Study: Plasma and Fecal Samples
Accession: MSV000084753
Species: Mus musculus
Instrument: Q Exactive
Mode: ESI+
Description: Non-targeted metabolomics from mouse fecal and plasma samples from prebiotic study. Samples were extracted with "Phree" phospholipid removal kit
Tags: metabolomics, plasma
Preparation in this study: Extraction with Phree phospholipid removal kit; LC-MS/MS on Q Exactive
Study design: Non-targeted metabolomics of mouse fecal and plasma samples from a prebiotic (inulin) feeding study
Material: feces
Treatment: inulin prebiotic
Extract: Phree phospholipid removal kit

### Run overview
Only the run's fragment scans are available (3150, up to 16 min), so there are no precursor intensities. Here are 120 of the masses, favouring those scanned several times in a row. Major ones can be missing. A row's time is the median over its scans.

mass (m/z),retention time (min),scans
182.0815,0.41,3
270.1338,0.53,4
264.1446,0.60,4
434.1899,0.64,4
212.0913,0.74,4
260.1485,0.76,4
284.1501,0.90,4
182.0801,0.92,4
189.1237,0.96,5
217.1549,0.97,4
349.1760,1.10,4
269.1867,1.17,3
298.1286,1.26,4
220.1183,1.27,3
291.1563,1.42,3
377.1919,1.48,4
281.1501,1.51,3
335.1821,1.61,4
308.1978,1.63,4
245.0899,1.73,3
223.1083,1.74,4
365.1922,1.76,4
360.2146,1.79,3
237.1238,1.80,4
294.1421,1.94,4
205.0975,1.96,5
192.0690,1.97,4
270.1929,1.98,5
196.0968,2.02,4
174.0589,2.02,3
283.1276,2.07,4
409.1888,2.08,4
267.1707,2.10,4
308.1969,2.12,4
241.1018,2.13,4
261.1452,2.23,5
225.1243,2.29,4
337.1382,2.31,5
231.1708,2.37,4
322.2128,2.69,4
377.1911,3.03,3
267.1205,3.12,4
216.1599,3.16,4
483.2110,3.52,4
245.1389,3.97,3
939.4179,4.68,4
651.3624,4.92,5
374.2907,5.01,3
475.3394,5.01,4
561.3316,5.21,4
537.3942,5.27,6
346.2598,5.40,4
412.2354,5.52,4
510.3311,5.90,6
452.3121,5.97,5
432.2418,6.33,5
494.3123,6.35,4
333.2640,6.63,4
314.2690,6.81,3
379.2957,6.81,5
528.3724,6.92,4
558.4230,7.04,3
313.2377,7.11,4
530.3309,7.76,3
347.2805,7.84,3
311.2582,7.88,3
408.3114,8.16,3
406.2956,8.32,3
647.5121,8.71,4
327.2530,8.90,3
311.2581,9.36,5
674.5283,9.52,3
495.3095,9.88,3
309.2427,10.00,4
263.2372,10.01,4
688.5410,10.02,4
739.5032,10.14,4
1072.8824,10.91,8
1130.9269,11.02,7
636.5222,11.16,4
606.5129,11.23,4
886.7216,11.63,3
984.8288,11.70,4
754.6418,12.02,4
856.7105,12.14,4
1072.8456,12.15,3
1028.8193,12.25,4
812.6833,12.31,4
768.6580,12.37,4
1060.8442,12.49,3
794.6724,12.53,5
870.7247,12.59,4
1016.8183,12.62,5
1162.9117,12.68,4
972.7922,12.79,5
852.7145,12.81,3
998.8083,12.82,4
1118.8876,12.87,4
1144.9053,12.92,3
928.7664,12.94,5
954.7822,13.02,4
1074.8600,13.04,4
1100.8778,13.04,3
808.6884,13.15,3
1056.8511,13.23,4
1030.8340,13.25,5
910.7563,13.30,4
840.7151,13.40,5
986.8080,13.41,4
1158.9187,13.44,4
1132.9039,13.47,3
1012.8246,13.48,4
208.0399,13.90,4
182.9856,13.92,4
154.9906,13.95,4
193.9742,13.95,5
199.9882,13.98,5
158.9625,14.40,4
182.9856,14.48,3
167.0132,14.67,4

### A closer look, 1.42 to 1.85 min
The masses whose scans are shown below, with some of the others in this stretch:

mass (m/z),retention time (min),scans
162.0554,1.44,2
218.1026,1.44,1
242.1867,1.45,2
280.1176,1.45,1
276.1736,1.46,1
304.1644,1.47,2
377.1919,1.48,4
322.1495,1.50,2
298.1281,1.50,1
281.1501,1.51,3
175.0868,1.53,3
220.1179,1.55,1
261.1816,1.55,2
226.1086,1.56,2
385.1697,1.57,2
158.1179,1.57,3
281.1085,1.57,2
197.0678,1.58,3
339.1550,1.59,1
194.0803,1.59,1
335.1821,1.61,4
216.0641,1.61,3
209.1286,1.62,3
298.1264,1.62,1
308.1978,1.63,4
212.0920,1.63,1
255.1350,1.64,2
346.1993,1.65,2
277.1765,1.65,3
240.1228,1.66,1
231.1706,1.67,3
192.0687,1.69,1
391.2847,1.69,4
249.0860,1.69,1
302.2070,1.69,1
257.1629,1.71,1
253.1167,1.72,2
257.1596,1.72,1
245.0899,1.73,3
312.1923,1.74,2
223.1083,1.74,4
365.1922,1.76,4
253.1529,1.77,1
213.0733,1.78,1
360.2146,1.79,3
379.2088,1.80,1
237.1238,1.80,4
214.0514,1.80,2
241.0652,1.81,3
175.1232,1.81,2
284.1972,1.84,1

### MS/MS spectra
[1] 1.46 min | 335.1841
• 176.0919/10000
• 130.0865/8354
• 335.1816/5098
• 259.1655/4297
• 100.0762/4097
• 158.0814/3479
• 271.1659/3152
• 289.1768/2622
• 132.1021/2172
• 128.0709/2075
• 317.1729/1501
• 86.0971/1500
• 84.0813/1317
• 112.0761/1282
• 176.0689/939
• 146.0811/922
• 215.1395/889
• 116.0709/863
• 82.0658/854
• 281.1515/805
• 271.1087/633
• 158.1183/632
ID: Ion C14H27N2O7+, likely [M+H]+ of C14H26N2O7; structure open. (p = 0.98). Class: Carboxylic acids and derivatives.
Annotated peaks: m/z 335.1816 C14H27N2O7+ precursor | m/z 317.1729 C14H25N2O6+ (loss of H2O) | m/z 289.1768 C13H25N2O5+ (loss of CH2O2) | m/z 281.1515 C14H21N2O4+ (loss of 3 H2O) | m/z 271.1659 C13H23N2O4+ (loss of CH2O2 + H2O) | m/z 259.1655 C12H23N2O4+ (loss of C2H4O3) | m/z 215.1395 C10H19N2O3+ | m/z 176.0919 C7H14NO4+ | m/z 158.1183 C8H16NO2+ | m/z 158.0814 C7H12NO3+ | m/z 146.0811 C6H12NO3+ | m/z 132.1021 C6H14NO2+ | m/z 130.0865 C6H12NO2+ | m/z 128.0709 C6H10NO2+ | m/z 116.0709 C5H10NO2+ | m/z 112.0761 C6H10NO+ | m/z 100.0762 C5H10NO+ | m/z 86.0971 C5H12N+ | m/z 84.0813 C5H10N+ | m/z 82.0658 C5H8N+

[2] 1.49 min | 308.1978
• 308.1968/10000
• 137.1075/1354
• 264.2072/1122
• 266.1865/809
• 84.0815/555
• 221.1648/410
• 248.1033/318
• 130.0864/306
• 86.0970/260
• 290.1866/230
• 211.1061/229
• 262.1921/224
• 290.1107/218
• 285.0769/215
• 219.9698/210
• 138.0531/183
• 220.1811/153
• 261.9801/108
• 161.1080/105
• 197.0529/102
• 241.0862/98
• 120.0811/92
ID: Ion C16H26N3O3+, likely [M+H]+ of C16H25N3O3; structure open. (p = 0.90).
Annotated peaks: m/z 308.1968 C16H26N3O3+ precursor | m/z 290.1866 C16H24N3O2+ (loss of H2O) | m/z 266.1865 C14H24N3O2+ (loss of C2H2O) | m/z 264.2072 C15H26N3O+ (loss of CO2) | m/z 262.1921 C15H24N3O+ (loss of CH2O2) | m/z 221.1648 C13H21N2O+ (loss of C3H5NO2) | m/z 220.1811 C13H22N3+ (loss of C3H4O3) | m/z 161.1080 C10H13N2+ | m/z 137.1075 C8H13N2+ | m/z 130.0864 C6H12NO2+ | m/z 120.0811 C8H10N+ | m/z 86.0970 C5H12N+ | m/z 84.0815 C5H10N+
Possible structures for C16H25N3O3 [M+H]+ (probability): CC(=O)NC(CCCCNCCCc1cccnc1)C(=O)O (in silico), p=15% | CC(=O)NC(CCCCN=c1cc(C)n(C)c(C)c1)C(=O)O (in silico), p=3% | something else, p=82%

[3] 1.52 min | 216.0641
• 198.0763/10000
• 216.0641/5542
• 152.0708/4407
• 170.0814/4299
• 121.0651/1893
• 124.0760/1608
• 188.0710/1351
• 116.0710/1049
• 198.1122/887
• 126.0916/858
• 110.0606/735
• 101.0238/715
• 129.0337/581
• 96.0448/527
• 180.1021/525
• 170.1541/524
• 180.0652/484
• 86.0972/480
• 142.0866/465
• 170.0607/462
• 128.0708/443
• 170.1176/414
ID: Tentative composition C10H11NNaO3+. This ion alone may not settle the call.

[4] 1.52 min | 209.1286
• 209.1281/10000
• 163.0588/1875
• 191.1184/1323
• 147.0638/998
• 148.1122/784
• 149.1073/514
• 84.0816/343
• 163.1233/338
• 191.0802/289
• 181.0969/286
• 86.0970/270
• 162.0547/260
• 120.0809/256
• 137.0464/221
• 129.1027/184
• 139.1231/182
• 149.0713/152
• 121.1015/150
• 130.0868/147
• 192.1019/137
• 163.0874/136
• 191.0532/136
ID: Tentative composition C11H17N2O2+. The call may need more than this one scan. (p = 0.84).
Annotated peaks: m/z 209.1281 C11H17N2O2+ precursor | m/z 192.1019 C11H14NO2+ (loss of NH3) | m/z 191.1184 C11H15N2O+ (loss of H2O) | m/z 181.0969 C9H13N2O2+ (loss of C2H4) | m/z 163.1233 C10H15N2+ (loss of CH2O2) | m/z 163.0874 C9H11N2O+ (loss of C2H6O) | m/z 149.1073 C9H13N2+ (loss of C2H4O2) | m/z 149.0713 C8H9N2O+ (loss of C3H8O) | m/z 148.1122 C10H14N+ (loss of CH3NO2) | m/z 139.1231 C8H15N2+ (loss of C3H2O2) | m/z 130.0868 C6H12NO2+ (loss of C5H5N) | m/z 129.1027 C6H13N2O+ (loss of C5H4O) | m/z 121.1015 C9H13+ (loss of C2H4N2O2) | m/z 120.0809 C8H10N+ (loss of C3H7NO2) | m/z 86.0970 C5H12N+ | m/z 84.0816 C5H10N+

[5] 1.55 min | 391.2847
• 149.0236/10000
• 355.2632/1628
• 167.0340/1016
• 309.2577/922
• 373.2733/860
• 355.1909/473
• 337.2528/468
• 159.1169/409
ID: Ion formula C24H39O4+; adduct and structure open. (p = 1.00).
Annotated peaks: m/z 373.2733 C24H37O3+ (loss of H2O) | m/z 355.2632 C24H35O2+ (loss of 2 H2O) | m/z 337.2528 C24H33O+ (loss of 3 H2O) | m/z 309.2577 C23H33+ | m/z 167.0340 C8H7O4+ | m/z 159.1169 C12H15+ | m/z 149.0236 C8H5O3+

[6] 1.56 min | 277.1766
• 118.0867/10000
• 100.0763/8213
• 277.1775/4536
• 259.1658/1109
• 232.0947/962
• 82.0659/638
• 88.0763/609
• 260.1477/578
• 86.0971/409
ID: Ion C12H25N2O5+, likely [M+H]+ of C12H24N2O5; structure open. (p = 0.99). Class: Carboxylic acids and derivatives.
Annotated peaks: m/z 277.1775 C12H25N2O5+ precursor | m/z 259.1658 C12H23N2O4+ (loss of H2O) | m/z 118.0867 C5H12NO2+ | m/z 100.0763 C5H10NO+ | m/z 88.0763 C4H10NO+ | m/z 86.0971 C5H12N+ | m/z 82.0659 C5H8N+

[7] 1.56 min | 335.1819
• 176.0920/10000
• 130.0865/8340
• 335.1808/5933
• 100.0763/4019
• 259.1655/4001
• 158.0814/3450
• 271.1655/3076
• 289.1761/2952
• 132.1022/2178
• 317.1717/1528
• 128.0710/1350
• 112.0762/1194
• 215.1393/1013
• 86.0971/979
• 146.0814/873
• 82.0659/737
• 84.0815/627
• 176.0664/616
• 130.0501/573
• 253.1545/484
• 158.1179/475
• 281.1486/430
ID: Ion C14H27N2O7+, likely [M+H]+ of C14H26N2O7; structure open. (p = 0.98). Class: Carboxylic acids and derivatives.
Annotated peaks: m/z 335.1808 C14H27N2O7+ precursor | m/z 317.1717 C14H25N2O6+ (loss of H2O) | m/z 289.1761 C13H25N2O5+ (loss of CH2O2) | m/z 271.1655 C13H23N2O4+ (loss of CH2O2 + H2O) | m/z 259.1655 C12H23N2O4+ (loss of C2H4O3) | m/z 253.1545 C13H21N2O3+ | m/z 215.1393 C10H19N2O3+ | m/z 176.0920 C7H14NO4+ | m/z 158.1179 C8H16NO2+ | m/z 158.0814 C7H12NO3+ | m/z 146.0814 C6H12NO3+ | m/z 132.1022 C6H14NO2+ | m/z 130.0865 C6H12NO2+ | m/z 130.0501 C5H8NO3+ | m/z 128.0710 C6H10NO2+ | m/z 112.0762 C6H10NO+ | m/z 100.0763 C5H10NO+ | m/z 86.0971 C5H12N+ | m/z 84.0815 C5H10N+ | m/z 82.0659 C5H8N+

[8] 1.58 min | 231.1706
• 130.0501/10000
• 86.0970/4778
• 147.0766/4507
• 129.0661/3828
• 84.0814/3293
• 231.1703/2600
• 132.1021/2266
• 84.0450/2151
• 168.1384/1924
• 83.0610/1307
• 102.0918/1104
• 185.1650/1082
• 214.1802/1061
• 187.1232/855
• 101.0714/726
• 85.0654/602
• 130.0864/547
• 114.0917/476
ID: Ion C11H23N2O3+, likely [M+H]+ of C11H22N2O3; structure open. (p = 0.94). Class: Carboxylic acids and derivatives.
Annotated peaks: m/z 231.1703 C11H23N2O3+ precursor | m/z 185.1650 C10H21N2O+ (loss of CH2O2) | m/z 168.1384 C10H18NO+ (loss of CH5NO2) | m/z 147.0766 C5H11N2O3+ (loss of C6H12) | m/z 132.1021 C6H14NO2+ (loss of C5H9NO) | m/z 130.0864 C6H12NO2+ | m/z 130.0501 C5H8NO3+ | m/z 129.0661 C5H9N2O2+ | m/z 114.0917 C6H12NO+ | m/z 102.0918 C5H12NO+ | m/z 101.0714 C4H9N2O+ | m/z 86.0970 C5H12N+ | m/z 85.0654 C5H9O+ | m/z 84.0814 C5H10N+ | m/z 84.0450 C4H6NO+ | m/z 83.0610 C4H7N2+

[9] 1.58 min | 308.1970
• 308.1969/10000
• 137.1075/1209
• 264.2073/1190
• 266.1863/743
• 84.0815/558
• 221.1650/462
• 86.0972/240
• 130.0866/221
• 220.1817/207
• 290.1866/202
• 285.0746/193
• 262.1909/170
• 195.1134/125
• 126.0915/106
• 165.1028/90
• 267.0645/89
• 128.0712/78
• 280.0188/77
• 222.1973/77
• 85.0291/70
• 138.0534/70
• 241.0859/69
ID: Ion C16H26N3O3+, likely [M+H]+ of C16H25N3O3; structure open. (p = 0.92). Class: Carboxylic acids and derivatives.
Annotated peaks: m/z 308.1969 C16H26N3O3+ precursor | m/z 290.1866 C16H24N3O2+ (loss of H2O) | m/z 266.1863 C14H24N3O2+ (loss of C2H2O) | m/z 264.2073 C15H26N3O+ (loss of CO2) | m/z 262.1909 C15H24N3O+ (loss of CH2O2) | m/z 222.1973 C13H24N3+ (loss of C3H2O3) | m/z 221.1650 C13H21N2O+ (loss of C3H5NO2) | m/z 220.1817 C13H22N3+ (loss of C3H4O3) | m/z 195.1134 C10H15N2O2+ | m/z 165.1028 C9H13N2O+ | m/z 137.1075 C8H13N2+ | m/z 130.0866 C6H12NO2+ | m/z 128.0712 C6H10NO2+ | m/z 126.0915 C7H12NO+ | m/z 86.0972 C5H12N+ | m/z 85.0291 C4H5O2+ | m/z 84.0815 C5H10N+
Possible structures for C16H25N3O3 [M+H]+ (probability): CC(=O)NC(CCCCNCCCc1cccnc1)C(=O)O (in silico), p=15% | CC(=O)NC(CCCCN=c1cc(C)n(C)c(C)c1)C(=O)O (in silico), p=3% | something else, p=82%

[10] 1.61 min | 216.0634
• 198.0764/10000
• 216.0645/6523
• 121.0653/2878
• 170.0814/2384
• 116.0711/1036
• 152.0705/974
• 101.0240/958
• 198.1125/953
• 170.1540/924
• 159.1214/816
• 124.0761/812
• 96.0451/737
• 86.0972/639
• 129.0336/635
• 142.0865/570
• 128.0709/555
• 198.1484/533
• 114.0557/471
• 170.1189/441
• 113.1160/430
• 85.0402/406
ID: Tentative composition C10H11NNaO3+. This ion alone may not settle the call.

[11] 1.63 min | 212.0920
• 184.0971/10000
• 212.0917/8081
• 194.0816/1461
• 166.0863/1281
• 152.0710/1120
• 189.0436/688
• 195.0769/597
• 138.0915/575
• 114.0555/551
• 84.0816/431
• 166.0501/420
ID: Ion C10H14NO4+, likely [M+H]+ of C10H13NO4; structure open. (p = 0.92).
Annotated peaks: m/z 212.0917 C10H14NO4+ precursor | m/z 194.0816 C10H12NO3+ (loss of H2O) | m/z 184.0971 C9H14NO3+ (loss of CO) | m/z 166.0863 C9H12NO2+ (loss of CH2O2) | m/z 166.0501 C8H8NO3+ (loss of C2H6O) | m/z 152.0710 C8H10NO2+ (loss of C2H4O2) | m/z 138.0915 C8H12NO+ (loss of C2H2O3) | m/z 114.0555 C5H8NO2+ (loss of C5H6O2) | m/z 84.0816 C5H10N+

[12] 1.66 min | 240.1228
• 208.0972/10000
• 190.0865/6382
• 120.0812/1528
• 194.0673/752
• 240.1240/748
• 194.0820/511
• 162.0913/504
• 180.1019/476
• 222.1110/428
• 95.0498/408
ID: Ion C12H18NO4+, likely [M+H]+ of C12H17NO4; structure open. (p = 0.96).
Annotated peaks: m/z 240.1240 C12H18NO4+ precursor | m/z 208.0972 C11H14NO3+ (loss of CH4O) | m/z 194.0820 C10H12NO3+ (loss of C2H6O) | m/z 190.0865 C11H12NO2+ | m/z 180.1019 C10H14NO2+ (loss of C2H4O2) | m/z 162.0913 C10H12NO+ (loss of C2H6O3) | m/z 120.0812 C8H10N+ | m/z 95.0498 C6H7O+

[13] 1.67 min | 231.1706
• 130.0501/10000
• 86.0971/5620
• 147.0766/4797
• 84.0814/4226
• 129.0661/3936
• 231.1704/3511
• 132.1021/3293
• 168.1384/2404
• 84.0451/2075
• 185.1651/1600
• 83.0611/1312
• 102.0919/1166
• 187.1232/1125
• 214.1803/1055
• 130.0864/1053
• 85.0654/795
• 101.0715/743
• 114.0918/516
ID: Ion C11H23N2O3+, likely [M+H]+ of C11H22N2O3; structure open. (p = 0.97). Class: Carboxylic acids and derivatives.
Annotated peaks: m/z 231.1704 C11H23N2O3+ precursor | m/z 185.1651 C10H21N2O+ (loss of CH2O2) | m/z 168.1384 C10H18NO+ (loss of CH5NO2) | m/z 147.0766 C5H11N2O3+ (loss of C6H12) | m/z 132.1021 C6H14NO2+ (loss of C5H9NO) | m/z 130.0864 C6H12NO2+ | m/z 130.0501 C5H8NO3+ | m/z 129.0661 C5H9N2O2+ | m/z 114.0918 C6H12NO+ | m/z 102.0919 C5H12NO+ | m/z 101.0715 C4H9N2O+ | m/z 86.0971 C5H12N+ | m/z 85.0654 C5H9O+ | m/z 84.0814 C5H10N+ | m/z 84.0451 C4H6NO+ | m/z 83.0611 C4H7N2+
Possible structures for C11H22N2O3 [M+H]+ (probability): 2-(5-aminopentanoylamino)-4-methylpentanoic acid, CC(C)CC(NC(=O)CCCCN)C(=O)O, p=11% | something else, p=89%

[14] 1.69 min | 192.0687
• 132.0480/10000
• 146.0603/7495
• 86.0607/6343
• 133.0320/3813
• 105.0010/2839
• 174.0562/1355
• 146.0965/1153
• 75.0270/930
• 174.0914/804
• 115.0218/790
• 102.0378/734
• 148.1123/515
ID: Likely 3-(2-acetamidoethylsulfanyl)propanoic acid, CC(=O)NCCSCCC(=O)O (C7H13NO3S, [M+H]+). (p = 0.71). Class: Carboxylic acids and derivatives.
Annotated peaks: m/z 133.0320 C5H9O2S+ (loss of C2H5NO) | m/z 132.0480 C5H10NOS+ (loss of C2H4O2) | m/z 115.0218 C5H7OS+ (loss of C2H7NO2) | m/z 105.0010 C3H5O2S+ (loss of C4H9NO) | m/z 102.0378 C4H8NS+ (loss of C3H6O3) | m/z 86.0607 C4H8NO+ | m/z 75.0270 C3H7S+
Possible structures for C7H13NO3S [M+H]+ (probability): 3-(2-acetamidoethylsulfanyl)propanoic acid, CC(=O)NCCSCCC(=O)O, p=71% | something else, p=29%

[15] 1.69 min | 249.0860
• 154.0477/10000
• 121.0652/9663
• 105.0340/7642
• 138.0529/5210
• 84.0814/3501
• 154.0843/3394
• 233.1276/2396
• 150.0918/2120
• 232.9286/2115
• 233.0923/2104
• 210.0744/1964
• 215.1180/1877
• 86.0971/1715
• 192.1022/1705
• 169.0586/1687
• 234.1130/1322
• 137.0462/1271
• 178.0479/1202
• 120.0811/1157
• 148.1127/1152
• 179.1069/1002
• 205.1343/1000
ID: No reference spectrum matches. Formula: undetermined. Low-mass fragments fit 150.0918 C9H12NO+, 121.0652 C8H9O+, 120.0811 C8H10N+, 86.0971 C5H12N+, 84.0814 C5H10N+. Possible markers: 86.0971 (leucine or isoleucine immonium), 84.0814 (lysine or pipecolate immonium).

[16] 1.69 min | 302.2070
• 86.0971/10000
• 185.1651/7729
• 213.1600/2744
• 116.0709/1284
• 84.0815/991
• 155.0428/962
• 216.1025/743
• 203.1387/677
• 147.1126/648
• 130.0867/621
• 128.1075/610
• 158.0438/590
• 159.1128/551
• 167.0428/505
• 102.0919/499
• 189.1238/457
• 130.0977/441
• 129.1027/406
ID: Ion C14H28N3O4+, likely [M+H]+ of C14H27N3O4; structure open. (p = 0.95).
Annotated peaks: m/z 213.1600 C11H21N2O2+ (loss of C3H7NO2) | m/z 203.1387 C9H19N2O3+ (loss of C5H9NO) | m/z 189.1238 C8H17N2O3+ | m/z 185.1651 C10H21N2O+ | m/z 159.1128 C7H15N2O2+ | m/z 147.1126 C6H15N2O2+ | m/z 130.0977 C5H12N3O+ | m/z 130.0867 C6H12NO2+ | m/z 129.1027 C6H13N2O+ | m/z 128.1075 C7H14NO+ | m/z 116.0709 C5H10NO2+ | m/z 102.0919 C5H12NO+ | m/z 86.0971 C5H12N+ | m/z 84.0815 C5H10N+
Possible structures for C14H27N3O4 [M+H]+ (probability): Ile-Val-Ala, CCC(C)C(N)C(=O)NC(C(=O)NC(C)C(=O)O)C(C)C, p=6% | Leu-Val-Ala, CC(C)CC(N)C(=O)NC(C(=O)NC(C)C(=O)O)C(C)C, p=4% | something else, p=90%

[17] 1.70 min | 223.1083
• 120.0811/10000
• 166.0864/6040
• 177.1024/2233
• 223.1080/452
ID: C11H14N2O3, seen as [M+H]+. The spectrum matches Glycyl-L-phenylalanine, NCC(=O)NC(Cc1ccccc1)C(=O)O (MSI level 2). No standard was run, so an isomer is possible.
Annotated peaks: m/z 223.1080 C11H15N2O3+ precursor | m/z 177.1024 C10H13N2O+ (loss of CH2O2) | m/z 166.0864 C9H12NO2+ (loss of C2H3NO) | m/z 120.0811 C8H10N+ phenylalanine immonium

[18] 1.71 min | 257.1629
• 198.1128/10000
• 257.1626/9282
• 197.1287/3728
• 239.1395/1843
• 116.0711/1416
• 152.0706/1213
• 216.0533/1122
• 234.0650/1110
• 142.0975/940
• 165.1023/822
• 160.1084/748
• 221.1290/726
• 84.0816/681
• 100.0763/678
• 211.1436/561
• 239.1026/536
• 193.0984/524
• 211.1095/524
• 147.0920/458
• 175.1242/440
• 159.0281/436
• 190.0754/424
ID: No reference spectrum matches. Formula: undetermined. Low-mass fragments fit 160.1084 C6H14N3O2+, 116.0711 C5H10NO2+, 100.0763 C5H10NO+, 84.0816 C5H10N+.

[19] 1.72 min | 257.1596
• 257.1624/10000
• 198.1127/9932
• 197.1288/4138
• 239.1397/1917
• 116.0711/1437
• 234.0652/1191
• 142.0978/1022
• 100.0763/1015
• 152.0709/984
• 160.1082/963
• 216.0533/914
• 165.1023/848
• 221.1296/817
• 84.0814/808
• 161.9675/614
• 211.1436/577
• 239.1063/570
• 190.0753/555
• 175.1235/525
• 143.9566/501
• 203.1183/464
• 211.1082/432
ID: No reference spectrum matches. Formula: undetermined. Low-mass fragments fit 160.1082 C6H14N3O2+, 152.0709 C8H10NO2+, 142.0978 C6H12N3O+, 116.0711 C5H10NO2+, 100.0763 C5H10NO+, 84.0814 C5H10N+.

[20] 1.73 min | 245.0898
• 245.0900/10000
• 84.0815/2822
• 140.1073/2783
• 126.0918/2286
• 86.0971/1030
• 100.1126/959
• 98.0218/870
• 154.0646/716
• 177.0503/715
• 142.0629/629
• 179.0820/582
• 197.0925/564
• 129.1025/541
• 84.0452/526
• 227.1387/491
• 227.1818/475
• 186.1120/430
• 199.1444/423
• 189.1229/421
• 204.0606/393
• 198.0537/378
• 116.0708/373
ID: Comes out with scan 17, and together they fit one molecule, C11H14N2O3, as [M+H]+ there and [M+Na]+ here. That would make the ion C11H14N2NaO3+.
Annotated peaks: m/z 245.0900 C11H14N2NaO3+ precursor | m/z 198.0537 C10H9NNaO2+ (loss of CH5NO) | m/z 197.0925 C9H13N2O3+ (loss of C2HNa) | m/z 179.0820 C9H11N2O2+ (loss of C2H3NaO) | m/z 154.0646 C11H8N+ | m/z 142.0629 C8H9NNa+ | m/z 140.1073 C8H14NO+ | m/z 126.0918 C7H12NO+ | m/z 116.0708 C5H10NO2+ | m/z 98.0218 C2H5NNaO2+ | m/z 86.0971 C5H12N+ | m/z 84.0815 C5H10N+ | m/z 84.0452 C4H6NO+
Possible structures for C11H14N2O3 [M+Na]+ (probability): Glycyl-phenylalanine, NCC(=O)NC(Cc1ccccc1)C(=O)O, p=18% | something else, p=82%

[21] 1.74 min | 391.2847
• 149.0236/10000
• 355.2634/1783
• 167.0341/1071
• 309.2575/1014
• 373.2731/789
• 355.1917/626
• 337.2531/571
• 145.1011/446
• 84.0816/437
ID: Formula C24H38O4, ion [M+H]+. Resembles 12-Ketolithocholic acid (CC(CCC(=O)O)C1CCC2C3CCC4CC(O)CCC4(C)C3CC(=O)C12C) but not peak for peak; possibly an isomer.
Annotated peaks: m/z 373.2731 C24H37O3+ (loss of H2O) | m/z 355.2634 C24H35O2+ (loss of 2 H2O) | m/z 337.2531 C24H33O+ (loss of 3 H2O) | m/z 309.2575 C23H33+ | m/z 167.0341 C8H7O4+ | m/z 149.0236 C8H5O3+ | m/z 145.1011 C11H13+

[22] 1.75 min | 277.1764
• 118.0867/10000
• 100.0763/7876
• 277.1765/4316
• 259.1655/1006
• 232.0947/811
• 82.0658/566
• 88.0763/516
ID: Ion C12H25N2O5+, likely [M+H]+ of C12H24N2O5; structure open. (p = 0.99). Class: Carboxylic acids and derivatives.
Annotated peaks: m/z 277.1765 C12H25N2O5+ precursor | m/z 259.1655 C12H23N2O4+ (loss of H2O) | m/z 118.0867 C5H12NO2+ | m/z 100.0763 C5H10NO+ | m/z 88.0763 C4H10NO+ | m/z 82.0658 C5H8N+

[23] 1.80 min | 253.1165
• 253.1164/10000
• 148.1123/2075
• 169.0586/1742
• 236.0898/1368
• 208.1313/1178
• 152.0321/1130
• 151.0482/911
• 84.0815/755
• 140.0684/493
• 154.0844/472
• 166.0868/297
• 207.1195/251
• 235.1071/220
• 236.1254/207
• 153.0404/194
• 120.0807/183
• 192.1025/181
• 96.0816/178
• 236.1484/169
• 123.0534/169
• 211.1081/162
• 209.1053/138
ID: Ion formula C10H18N2NaO4+; adduct and structure open. (p = 0.94). Class: Carboxylic acids and derivatives.
Annotated peaks: m/z 253.1164 C10H18N2NaO4+ precursor | m/z 236.0898 C10H15NNaO4+ (loss of NH3) | m/z 235.1071 C10H16N2NaO3+ (loss of H2O) | m/z 211.1081 C10H15N2O3+ | m/z 169.0586 C5H10N2NaO3+ (loss of C5H8O) | m/z 166.0868 C9H12NO2+ | m/z 154.0844 C6H13NNaO2+ (loss of C4H5NO2) | m/z 152.0321 C5H7NNaO3+ | m/z 151.0482 C5H8N2NaO2+ | m/z 140.0684 C5H11NNaO2+ | m/z 123.0534 C4H8N2NaO+ | m/z 120.0807 C8H10N+ | m/z 96.0816 C6H10N+ | m/z 84.0815 C5H10N+

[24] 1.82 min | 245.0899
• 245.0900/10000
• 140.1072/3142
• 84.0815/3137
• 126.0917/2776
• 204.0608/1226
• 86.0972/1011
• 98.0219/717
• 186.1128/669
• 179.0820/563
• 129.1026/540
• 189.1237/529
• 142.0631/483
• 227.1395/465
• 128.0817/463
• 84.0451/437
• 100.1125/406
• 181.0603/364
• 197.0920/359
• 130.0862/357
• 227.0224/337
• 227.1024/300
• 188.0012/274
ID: Comes out with scan 17, and together they fit one molecule, C11H14N2O3, as [M+H]+ there and [M+Na]+ here. That would make the ion C11H14N2NaO3+.
Annotated peaks: m/z 245.0900 C11H14N2NaO3+ precursor | m/z 197.0920 C9H13N2O3+ (loss of C2HNa) | m/z 181.0603 C8H9N2O3+ (loss of C3H5Na) | m/z 179.0820 C9H11N2O2+ (loss of C2H3NaO) | m/z 142.0631 C8H9NNa+ | m/z 140.1072 C8H14NO+ | m/z 130.0862 C6H12NO2+ | m/z 126.0917 C7H12NO+ | m/z 98.0219 C2H5NNaO2+ | m/z 86.0972 C5H12N+ | m/z 84.0815 C5H10N+ | m/z 84.0451 C4H6NO+
Possible structures for C11H14N2O3 [M+Na]+ (probability): Glycyl-phenylalanine, NCC(=O)NC(Cc1ccccc1)C(=O)O, p=18% | something else, p=82%

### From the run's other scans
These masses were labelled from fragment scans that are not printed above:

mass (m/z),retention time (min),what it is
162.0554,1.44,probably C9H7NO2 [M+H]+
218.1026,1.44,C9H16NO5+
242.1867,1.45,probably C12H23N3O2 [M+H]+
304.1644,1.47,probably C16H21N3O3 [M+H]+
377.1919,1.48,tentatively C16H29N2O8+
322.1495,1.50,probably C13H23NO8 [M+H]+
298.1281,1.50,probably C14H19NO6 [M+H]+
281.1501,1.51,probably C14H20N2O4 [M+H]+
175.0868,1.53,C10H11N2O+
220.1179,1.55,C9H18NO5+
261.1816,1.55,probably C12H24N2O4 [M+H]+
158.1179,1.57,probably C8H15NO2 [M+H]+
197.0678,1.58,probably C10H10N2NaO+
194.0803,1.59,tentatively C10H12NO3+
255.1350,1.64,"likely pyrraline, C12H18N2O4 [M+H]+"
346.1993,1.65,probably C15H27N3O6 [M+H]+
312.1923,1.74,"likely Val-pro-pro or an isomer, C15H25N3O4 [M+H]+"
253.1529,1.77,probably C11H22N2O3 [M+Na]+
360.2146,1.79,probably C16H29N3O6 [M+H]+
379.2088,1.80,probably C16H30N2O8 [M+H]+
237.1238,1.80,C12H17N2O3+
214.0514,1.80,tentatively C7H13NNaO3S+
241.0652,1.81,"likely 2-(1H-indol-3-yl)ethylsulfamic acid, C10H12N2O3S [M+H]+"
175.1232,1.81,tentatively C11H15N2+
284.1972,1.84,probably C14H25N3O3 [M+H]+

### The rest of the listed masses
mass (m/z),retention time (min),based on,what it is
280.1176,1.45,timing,probably [M+H-H2O]+ of the molecule that gives 298.1281 (C14H19NO6)
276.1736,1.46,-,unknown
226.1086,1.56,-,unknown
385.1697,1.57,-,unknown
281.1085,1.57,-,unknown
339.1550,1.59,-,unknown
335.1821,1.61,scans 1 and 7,probably C14H26N2O7 [M+H]+
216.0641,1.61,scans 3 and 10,tentatively C10H11NNaO3+
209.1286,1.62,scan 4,tentatively C11H17N2O2+
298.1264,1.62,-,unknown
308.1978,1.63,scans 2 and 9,probably C16H25N3O3 [M+H]+
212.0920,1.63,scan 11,probably C10H13NO4 [M+H]+
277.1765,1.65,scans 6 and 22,probably C12H24N2O5 [M+H]+
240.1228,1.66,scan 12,probably C12H17NO4 [M+H]+
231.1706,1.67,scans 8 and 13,probably C11H22N2O3 [M+H]+
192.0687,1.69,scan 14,"likely 3-(2-acetamidoethylsulfanyl)propanoic acid, C7H13NO3S [M+H]+"
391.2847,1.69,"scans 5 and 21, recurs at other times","tentatively 12-Ketolithocholic acid or an isomer, C24H38O4 [M+H]+ (perhaps background, or a peak's tail)"
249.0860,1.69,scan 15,unknown
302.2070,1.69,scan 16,probably C14H27N3O4 [M+H]+
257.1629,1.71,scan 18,unknown
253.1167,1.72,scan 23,C10H18N2NaO4+
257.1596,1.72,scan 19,unknown
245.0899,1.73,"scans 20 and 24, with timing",probably [M+Na]+ of the molecule that gives 223.1083 (putatively Glycyl-L-phenylalanine)
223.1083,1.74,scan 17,"putatively Glycyl-L-phenylalanine, C11H14N2O3 [M+H]+"
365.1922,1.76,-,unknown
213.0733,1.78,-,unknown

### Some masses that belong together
- At 1.50 min, 2 masses probably come from one molecule, C14H19NO6: 298.1281 [M+H]+ and 280.1176 [M+H-H2O]+.
- At 1.74 min, 2 masses probably come from one molecule, putatively Glycyl-L-phenylalanine (C11H14N2O3): 223.1083 [M+H]+ and 245.0899 [M+Na]+.